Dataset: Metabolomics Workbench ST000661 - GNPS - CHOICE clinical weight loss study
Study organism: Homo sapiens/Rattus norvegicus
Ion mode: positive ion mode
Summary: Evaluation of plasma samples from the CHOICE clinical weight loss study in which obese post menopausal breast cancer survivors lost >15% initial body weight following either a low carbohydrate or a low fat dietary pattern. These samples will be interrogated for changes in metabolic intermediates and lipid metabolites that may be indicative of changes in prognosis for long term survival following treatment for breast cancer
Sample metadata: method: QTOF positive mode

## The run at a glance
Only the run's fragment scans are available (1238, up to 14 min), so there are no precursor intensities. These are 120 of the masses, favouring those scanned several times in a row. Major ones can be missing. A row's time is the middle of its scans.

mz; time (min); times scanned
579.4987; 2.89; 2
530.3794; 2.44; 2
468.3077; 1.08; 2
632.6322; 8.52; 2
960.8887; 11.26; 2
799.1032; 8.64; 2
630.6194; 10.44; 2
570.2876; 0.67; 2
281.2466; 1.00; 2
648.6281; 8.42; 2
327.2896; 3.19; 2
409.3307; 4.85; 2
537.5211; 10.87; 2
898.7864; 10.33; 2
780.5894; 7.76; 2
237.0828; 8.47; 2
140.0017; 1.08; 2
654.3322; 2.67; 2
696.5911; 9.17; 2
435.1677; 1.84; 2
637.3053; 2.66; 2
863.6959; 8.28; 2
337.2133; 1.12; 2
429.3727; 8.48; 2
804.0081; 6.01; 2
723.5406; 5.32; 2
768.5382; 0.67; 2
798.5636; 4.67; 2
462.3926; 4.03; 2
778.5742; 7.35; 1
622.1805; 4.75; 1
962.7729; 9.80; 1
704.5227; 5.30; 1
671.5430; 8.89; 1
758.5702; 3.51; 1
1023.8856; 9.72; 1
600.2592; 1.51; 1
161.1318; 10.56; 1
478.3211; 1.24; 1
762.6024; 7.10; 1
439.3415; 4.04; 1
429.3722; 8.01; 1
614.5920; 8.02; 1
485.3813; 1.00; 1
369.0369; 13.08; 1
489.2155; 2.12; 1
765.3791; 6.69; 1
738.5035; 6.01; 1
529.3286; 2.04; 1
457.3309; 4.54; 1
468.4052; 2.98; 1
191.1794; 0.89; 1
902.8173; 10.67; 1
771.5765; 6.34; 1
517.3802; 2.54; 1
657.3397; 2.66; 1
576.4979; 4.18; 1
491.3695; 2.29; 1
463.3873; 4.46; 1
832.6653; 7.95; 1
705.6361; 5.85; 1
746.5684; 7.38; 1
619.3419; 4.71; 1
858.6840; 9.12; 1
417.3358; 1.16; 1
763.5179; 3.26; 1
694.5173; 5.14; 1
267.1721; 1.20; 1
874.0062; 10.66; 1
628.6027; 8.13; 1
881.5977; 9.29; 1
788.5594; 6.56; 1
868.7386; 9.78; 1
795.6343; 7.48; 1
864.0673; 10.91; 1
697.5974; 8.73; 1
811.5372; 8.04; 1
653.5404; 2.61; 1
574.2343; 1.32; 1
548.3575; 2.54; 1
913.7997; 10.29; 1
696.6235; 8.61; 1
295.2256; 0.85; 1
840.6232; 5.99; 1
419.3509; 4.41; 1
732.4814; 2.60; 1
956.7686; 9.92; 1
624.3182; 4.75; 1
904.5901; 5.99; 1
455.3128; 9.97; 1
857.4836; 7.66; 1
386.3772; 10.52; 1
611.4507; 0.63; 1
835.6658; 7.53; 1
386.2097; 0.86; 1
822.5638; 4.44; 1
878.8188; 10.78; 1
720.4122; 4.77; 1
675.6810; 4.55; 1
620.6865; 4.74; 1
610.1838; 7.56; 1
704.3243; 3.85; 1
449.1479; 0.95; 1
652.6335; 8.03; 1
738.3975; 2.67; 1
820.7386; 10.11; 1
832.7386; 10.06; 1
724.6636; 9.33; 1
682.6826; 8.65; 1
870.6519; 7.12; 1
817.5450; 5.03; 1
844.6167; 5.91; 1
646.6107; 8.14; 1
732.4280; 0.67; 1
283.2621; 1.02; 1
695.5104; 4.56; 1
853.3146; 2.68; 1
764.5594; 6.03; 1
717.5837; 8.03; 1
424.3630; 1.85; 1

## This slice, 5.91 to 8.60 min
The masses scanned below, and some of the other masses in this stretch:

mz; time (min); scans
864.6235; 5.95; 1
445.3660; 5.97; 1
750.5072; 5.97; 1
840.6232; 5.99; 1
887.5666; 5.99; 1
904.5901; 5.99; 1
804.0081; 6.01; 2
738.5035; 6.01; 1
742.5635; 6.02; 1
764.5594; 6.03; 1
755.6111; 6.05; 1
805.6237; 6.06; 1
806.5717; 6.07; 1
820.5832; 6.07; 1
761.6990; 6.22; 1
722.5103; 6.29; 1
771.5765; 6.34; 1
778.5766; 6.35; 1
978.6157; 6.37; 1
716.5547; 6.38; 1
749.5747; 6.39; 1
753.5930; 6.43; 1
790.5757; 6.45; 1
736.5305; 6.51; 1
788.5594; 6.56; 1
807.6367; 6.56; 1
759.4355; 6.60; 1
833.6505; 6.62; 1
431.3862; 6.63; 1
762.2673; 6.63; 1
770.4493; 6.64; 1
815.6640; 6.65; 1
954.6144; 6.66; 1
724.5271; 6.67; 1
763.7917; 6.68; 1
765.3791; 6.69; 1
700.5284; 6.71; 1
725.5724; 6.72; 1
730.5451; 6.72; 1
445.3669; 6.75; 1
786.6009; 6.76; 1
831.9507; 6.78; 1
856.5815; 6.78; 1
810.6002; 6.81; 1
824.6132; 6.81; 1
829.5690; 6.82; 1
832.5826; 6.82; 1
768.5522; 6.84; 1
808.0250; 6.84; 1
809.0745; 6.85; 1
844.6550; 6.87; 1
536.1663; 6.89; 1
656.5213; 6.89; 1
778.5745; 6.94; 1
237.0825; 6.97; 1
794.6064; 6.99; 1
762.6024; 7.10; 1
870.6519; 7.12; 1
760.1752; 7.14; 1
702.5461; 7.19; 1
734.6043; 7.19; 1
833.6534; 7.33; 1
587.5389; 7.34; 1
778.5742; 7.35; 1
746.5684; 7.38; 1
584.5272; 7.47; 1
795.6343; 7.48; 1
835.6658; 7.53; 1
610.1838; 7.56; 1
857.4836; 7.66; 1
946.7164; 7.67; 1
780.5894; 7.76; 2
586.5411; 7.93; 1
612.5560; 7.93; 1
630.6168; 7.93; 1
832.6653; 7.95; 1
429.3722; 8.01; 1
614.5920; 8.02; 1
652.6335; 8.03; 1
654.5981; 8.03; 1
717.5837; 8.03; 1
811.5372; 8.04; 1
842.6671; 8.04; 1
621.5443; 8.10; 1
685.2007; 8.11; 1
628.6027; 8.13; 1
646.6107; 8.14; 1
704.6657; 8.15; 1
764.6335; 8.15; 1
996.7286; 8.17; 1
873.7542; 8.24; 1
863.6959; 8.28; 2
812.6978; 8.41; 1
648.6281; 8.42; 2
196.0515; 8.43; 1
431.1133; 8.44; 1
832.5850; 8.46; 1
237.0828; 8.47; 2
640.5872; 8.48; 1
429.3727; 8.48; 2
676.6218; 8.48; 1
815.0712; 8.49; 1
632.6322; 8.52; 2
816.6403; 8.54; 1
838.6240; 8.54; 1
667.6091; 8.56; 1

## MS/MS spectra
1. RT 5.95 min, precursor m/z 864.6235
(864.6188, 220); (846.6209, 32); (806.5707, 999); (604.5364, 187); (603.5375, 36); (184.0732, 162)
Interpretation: Tentative composition C46H88NO13+. The selected precursor is its M+2 isotope peak.

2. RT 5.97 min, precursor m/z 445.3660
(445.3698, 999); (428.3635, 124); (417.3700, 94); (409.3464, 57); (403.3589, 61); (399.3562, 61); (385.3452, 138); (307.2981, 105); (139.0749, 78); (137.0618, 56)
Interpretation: Losses from the precursor: CO to 417.3700, 2 H2O to 409.3464, C2H4O2 to 385.3452. Composition C29H49O3+; not identified further. A better scan would help confirm this.

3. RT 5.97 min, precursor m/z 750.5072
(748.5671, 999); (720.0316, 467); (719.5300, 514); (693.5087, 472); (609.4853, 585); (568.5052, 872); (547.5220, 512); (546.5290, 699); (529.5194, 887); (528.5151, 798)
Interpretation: Tentative composition C42H73NO8P+. A better scan would help confirm this.

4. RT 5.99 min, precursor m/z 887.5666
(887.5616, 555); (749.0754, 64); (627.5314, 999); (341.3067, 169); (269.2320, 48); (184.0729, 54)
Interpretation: Composition C47H84O13P+; not identified further. A better scan would help confirm this.

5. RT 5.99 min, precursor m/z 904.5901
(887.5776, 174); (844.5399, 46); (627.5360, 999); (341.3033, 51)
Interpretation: phosphatidylinositol; PI 38:4; C47H83O13P; [M+NH4]+.

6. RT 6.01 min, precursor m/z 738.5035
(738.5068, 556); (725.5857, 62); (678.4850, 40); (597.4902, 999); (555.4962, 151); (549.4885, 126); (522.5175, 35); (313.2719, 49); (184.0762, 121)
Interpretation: Assigned product ions: 678.4850 C39H69NO6P+, 597.4902 C39H65O4+, 555.4962 C34H67O5+, 549.4885 C35H65O4+, 184.0762 C12H10NO+. Composition C41H73NO8P+; not identified further. Confidence 0.99. Likely class: Glycerophospholipids.

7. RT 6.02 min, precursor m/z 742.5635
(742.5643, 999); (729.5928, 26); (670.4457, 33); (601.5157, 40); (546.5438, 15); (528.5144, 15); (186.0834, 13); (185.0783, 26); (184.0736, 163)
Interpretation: Tentative composition C42H79NO7P+. The selected precursor is its M+2 isotope peak. Confidence 0.52.

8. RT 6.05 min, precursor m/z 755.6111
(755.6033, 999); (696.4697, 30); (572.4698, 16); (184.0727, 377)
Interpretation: A weak lead: SM 38:3;O2, C43H83N2O6P, [M+H]+. A better scan would help confirm this. Confidence 0.55.

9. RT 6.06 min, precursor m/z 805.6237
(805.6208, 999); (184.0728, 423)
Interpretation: Likely formula C47H85N2O6P ([M+H]+, ion C47H86N2O6P+). Confidence 0.90. Likely class: Sphingolipids.

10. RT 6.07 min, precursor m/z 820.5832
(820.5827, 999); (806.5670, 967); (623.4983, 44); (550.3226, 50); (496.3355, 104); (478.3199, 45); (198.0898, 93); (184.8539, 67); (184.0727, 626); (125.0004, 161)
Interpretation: Tentative composition C47H83NO8P+. Confidence 0.89. Likely class: Glycerophospholipids.

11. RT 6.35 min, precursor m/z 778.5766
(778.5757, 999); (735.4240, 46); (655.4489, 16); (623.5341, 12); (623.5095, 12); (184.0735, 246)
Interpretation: Tentative composition C45H81NO7P+. Confidence 0.72.

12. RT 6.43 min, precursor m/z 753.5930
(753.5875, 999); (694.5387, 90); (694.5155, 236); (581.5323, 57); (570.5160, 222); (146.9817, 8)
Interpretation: Likely the lipid SM 36:1;O2 (C41H83N2O6P, [M+Na]+). Confidence 0.87.

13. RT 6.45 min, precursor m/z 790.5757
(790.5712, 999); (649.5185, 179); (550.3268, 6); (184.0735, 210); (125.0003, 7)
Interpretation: Likely the lipid PC O-38:7 (C46H80NO7P, [M+H]+). Confidence 0.86.

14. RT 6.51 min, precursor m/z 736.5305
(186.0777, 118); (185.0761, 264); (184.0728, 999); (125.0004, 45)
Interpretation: [M+H]+ of PC O-34:6, C42H74NO7P (rule-based lipid annotation). Sum composition; the individual chains are not resolved.

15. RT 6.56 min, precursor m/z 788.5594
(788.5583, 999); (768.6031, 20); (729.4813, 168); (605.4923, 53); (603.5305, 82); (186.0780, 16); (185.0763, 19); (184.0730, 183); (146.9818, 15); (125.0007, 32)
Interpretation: Composition C44H80NNaO7P+; not identified further. Confidence 0.91. Likely class: Glycerophospholipids.

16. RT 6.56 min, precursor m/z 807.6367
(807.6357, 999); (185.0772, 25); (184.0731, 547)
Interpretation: A weak lead: SM 42:5;O2, C47H87N2O6P, [M+H]+. This ion alone may not settle the call. Confidence 0.67.

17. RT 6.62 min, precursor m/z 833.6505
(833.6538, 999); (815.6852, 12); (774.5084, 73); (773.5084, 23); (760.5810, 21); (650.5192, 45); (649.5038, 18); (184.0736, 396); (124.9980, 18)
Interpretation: A weak lead: SM 44:6;O2, C49H89N2O6P, [M+H]+. Confidence 0.60.

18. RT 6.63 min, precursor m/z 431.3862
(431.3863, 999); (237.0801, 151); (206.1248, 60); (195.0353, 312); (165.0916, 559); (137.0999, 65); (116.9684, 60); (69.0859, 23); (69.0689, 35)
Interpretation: Composition C29H51O2+; not identified further. A better scan would help confirm this.

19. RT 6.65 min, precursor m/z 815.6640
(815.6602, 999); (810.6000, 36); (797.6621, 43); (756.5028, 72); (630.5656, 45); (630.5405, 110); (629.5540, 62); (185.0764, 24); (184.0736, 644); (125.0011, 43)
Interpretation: Tentative composition C46H92N2O7P+. Confidence 0.74.

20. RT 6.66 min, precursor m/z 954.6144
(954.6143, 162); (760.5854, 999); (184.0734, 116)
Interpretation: Tentative composition C53H90NNaO10P+. This ion alone may not settle the call. Confidence 0.53.

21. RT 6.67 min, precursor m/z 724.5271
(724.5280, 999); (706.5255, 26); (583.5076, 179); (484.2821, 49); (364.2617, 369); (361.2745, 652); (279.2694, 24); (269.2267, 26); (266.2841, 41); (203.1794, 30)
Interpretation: Losses from the precursor: C2H8NO4P to 583.5076. Fragments: 364.2617 C18H39NO4P+, 361.2745 C23H37O3+. A weak lead: PE O-36:5, C41H74NO7P, [M+H]+. Confidence 0.59.

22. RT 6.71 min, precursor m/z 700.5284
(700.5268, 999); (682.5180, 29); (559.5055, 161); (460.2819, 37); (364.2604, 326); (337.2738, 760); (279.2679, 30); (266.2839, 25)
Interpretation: A weak lead: PE O-34:3, C39H74NO7P, [M+H]+. Confidence 0.58.

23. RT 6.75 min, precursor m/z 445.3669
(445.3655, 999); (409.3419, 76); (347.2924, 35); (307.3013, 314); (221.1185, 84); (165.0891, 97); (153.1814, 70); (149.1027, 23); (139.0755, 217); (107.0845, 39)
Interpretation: Composition C29H49O3+; not identified further. A better scan would help confirm this. Confidence 0.96.
Possible structures for C29H48O3 [M+H]+ (probability): CC(=CCC1=C(C)C(=O)C2(C)OC2(C)C1=O)CCCC(C)CCCC(C)CCCC(C)C 0.07; Cc1c(C)c2c(c(C=O)c1O)CCC(C)(CCCC(C)CCCC(C)CCCC(C)C)O2 0.03; other 0.90

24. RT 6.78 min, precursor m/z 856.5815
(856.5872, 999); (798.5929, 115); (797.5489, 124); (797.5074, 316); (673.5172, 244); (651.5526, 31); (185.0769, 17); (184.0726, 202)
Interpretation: Losses from the precursor: C3H9N to 797.5074. Likely formula C48H84NO8P ([M+Na]+, ion C48H84NNaO8P+). Confidence 0.81. Likely class: Glycerophospholipids.

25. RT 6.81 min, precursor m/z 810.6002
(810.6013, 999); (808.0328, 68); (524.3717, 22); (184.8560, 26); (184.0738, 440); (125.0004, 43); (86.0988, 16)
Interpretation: Assigned product ions: 524.3717 C26H55NO7P+, 184.0738 C5H15NO4P+, 125.0004 C2H6O4P+. [M+H]+ of PC 38:4, C46H84NO8P (rule-based lipid annotation). Sum composition; the individual chains are not resolved.

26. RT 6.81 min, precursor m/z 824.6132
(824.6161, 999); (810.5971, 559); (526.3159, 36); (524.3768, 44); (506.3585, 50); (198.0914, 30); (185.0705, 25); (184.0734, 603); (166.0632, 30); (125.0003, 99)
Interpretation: Peaks explained: 506.3585 C26H53NO6P+, 198.0914 C13H12NO+, 184.0734 C5H15NO4P+, 166.0632 C5H13NO3P+, 125.0003 C2H6O4P+. Tentative composition C47H87NO8P+. Confidence 0.73.

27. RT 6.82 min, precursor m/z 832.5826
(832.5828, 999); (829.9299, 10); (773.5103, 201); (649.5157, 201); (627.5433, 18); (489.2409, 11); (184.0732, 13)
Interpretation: Appears at about the same time as scan 25, and together they fit one molecule, C46H84NO8P, as [M+H]+ there and [M+Na]+ here. The ion is then C46H84NNaO8P+.

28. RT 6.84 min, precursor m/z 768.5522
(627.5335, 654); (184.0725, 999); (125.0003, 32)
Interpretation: Composition C43H79NO8P+; not identified further. Confidence 0.97. Likely class: Glycerophospholipids.

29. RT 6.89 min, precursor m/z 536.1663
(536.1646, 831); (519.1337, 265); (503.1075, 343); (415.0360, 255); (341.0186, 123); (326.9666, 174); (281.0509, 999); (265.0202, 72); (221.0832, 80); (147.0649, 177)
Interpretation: Reads as siloxane background ion. Confidence 0.95.

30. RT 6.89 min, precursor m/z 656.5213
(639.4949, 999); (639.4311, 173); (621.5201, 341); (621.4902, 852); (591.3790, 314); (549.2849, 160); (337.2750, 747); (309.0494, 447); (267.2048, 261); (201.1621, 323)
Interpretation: Losses from the precursor: NH3 to 639.4949. Composition C41H70NO5+; not identified further. A better scan would help confirm this.

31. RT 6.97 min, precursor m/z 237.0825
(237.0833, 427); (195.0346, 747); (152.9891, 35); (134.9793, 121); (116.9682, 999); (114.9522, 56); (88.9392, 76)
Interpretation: Reads as inorganic or metal-containing ion. Confidence 0.93.

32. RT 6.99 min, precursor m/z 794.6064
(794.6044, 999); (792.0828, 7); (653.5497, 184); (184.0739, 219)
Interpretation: Likely formula C46H84NO7P ([M+H]+, ion C46H85NO7P+). Confidence 0.82. Likely class: Glycerophospholipids.

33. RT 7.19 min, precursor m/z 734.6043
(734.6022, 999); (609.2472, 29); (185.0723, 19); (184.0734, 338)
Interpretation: Likely formula C41H84NO7P ([M+H]+, ion C41H85NO7P+). Confidence 0.83. Likely class: Glycerophospholipids.

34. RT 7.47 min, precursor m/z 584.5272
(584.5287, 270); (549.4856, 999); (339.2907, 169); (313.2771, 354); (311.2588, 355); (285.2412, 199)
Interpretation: Composition C35H70NO5+; not identified further. Confidence 1.00. Likely class: Glycerolipids.

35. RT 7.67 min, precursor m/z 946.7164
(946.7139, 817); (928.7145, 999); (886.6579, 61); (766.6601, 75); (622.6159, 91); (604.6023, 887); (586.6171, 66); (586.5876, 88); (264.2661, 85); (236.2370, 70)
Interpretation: Assigned product ions: 766.6601 C46H88NO7+, 622.6159 C40H80NO3+, 604.6023 C40H78NO2+, 236.2370 C16H30N+. Formula C52H99NO13 ([M+H]+), rings plus double bonds: 4. No structure assigned.

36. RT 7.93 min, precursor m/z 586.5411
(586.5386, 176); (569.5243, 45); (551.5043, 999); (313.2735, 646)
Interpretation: Fragments: 551.5043 C35H67O4+, 313.2735 C19H37O3+. Tentative composition C35H72NO5+.

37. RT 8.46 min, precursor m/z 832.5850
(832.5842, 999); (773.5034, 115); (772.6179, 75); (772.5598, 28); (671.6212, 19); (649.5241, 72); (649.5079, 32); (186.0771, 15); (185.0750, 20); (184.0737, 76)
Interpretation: [M+H]+ of PC 40:7, C48H82NO8P (rule-based lipid annotation).

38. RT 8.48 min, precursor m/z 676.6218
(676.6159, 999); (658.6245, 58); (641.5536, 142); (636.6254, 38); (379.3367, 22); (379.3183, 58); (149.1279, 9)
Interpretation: Reads as inorganic or metal-containing ion. Confidence 0.65.

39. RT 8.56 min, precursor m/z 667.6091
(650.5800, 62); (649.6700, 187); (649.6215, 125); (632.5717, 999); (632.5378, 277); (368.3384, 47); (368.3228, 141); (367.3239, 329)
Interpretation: Reads as inorganic or metal-containing ion. Confidence 0.80.

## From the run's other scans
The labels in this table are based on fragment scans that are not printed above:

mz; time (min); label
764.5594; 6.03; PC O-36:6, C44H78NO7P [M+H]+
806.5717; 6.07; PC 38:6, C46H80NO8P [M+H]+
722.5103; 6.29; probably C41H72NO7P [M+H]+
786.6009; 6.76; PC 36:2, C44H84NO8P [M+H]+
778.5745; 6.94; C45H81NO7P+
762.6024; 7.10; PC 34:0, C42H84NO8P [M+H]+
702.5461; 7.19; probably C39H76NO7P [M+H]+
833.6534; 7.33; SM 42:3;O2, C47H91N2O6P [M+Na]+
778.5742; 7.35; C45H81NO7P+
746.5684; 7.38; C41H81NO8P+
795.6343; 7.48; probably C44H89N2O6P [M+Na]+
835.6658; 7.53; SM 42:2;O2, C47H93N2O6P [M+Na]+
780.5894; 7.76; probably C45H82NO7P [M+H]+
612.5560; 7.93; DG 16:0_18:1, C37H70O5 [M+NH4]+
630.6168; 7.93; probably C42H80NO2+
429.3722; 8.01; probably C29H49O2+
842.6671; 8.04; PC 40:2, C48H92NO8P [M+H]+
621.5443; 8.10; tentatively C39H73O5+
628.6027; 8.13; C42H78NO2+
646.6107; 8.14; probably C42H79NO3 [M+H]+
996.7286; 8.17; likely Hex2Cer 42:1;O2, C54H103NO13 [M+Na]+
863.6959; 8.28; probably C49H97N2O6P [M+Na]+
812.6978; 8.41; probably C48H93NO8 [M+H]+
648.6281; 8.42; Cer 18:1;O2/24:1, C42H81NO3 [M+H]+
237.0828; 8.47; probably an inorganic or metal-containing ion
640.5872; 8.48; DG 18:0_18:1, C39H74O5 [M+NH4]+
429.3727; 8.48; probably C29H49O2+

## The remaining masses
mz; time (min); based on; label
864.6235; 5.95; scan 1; perhaps an isotope peak of C46H88NO13+
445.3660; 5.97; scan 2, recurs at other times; probably C29H49O3+ (perhaps background, or a peak's tail)
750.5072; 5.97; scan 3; tentatively C42H73NO8P+
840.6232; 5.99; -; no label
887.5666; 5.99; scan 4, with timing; probably [M+H]+ of the molecule that gives 904.5901 (PI 38:4)
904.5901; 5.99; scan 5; PI 38:4, C47H83O13P [M+NH4]+
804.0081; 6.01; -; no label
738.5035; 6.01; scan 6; C41H73NO8P+
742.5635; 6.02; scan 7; perhaps an isotope peak of C42H79NO7P+
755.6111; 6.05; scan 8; tentatively SM 38:3;O2, C43H83N2O6P [M+H]+
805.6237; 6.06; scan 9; probably C47H85N2O6P [M+H]+
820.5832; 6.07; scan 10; tentatively C47H83NO8P+
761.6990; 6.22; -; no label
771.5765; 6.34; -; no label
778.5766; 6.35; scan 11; tentatively C45H81NO7P+
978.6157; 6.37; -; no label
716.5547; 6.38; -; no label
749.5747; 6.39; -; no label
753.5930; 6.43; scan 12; likely SM 36:1;O2, C41H83N2O6P [M+Na]+
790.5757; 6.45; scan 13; likely PC O-38:7, C46H80NO7P [M+H]+
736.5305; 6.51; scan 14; PC O-34:6, C42H74NO7P [M+H]+
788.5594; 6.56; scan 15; C44H80NNaO7P+
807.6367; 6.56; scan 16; tentatively SM 42:5;O2, C47H87N2O6P [M+H]+
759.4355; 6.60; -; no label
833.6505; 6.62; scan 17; tentatively SM 44:6;O2, C49H89N2O6P [M+H]+
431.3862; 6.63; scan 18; probably C29H51O2+
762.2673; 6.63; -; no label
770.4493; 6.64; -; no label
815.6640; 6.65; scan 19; tentatively C46H92N2O7P+
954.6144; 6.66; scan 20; tentatively C53H90NNaO10P+
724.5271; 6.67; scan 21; tentatively PE O-36:5, C41H74NO7P [M+H]+
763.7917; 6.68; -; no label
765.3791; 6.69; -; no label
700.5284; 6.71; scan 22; tentatively PE O-34:3, C39H74NO7P [M+H]+
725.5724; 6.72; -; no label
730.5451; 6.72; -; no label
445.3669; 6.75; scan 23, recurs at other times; probably C29H49O3+ (perhaps background, or a peak's tail)
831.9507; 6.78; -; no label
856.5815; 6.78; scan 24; probably C48H84NO8P [M+Na]+
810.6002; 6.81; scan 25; PC 38:4, C46H84NO8P [M+H]+
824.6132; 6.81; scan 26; tentatively C47H87NO8P+
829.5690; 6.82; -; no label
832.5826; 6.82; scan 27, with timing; probably [M+Na]+ of the molecule that gives 810.6002 (PC 38:4)
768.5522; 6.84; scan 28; C43H79NO8P+
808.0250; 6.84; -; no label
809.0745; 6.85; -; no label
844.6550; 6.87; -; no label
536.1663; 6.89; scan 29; probably a siloxane background ion
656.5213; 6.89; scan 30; probably C41H70NO5+
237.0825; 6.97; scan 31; probably an inorganic or metal-containing ion
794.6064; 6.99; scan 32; probably C46H84NO7P [M+H]+
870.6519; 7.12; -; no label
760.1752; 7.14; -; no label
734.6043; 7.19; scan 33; probably C41H84NO7P [M+H]+
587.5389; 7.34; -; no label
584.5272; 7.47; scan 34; C35H70NO5+
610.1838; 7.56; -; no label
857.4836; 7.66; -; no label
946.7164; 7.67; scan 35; probably C52H99NO13 [M+H]+
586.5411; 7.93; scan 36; tentatively C35H72NO5+
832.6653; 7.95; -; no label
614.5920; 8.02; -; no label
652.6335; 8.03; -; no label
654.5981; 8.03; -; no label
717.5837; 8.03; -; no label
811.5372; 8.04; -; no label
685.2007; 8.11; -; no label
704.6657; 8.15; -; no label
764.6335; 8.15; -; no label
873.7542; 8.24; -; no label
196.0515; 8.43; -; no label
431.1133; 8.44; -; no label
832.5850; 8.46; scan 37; PC 40:7, C48H82NO8P [M+H]+
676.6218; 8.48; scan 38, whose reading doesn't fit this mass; no label
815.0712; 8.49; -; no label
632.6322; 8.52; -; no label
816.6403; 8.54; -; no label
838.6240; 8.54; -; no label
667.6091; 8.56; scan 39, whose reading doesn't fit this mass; no label

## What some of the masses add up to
- At 5.99 min, 2 masses probably come from one molecule, PI 38:4 (C47H83O13P): 904.5901 [M+NH4]+ and 887.5666 [M+H]+.
- At 6.81 min, 2 masses probably come from one molecule, PC 38:4 (C46H84NO8P): 810.6002 [M+H]+ and 832.5826 [M+Na]+.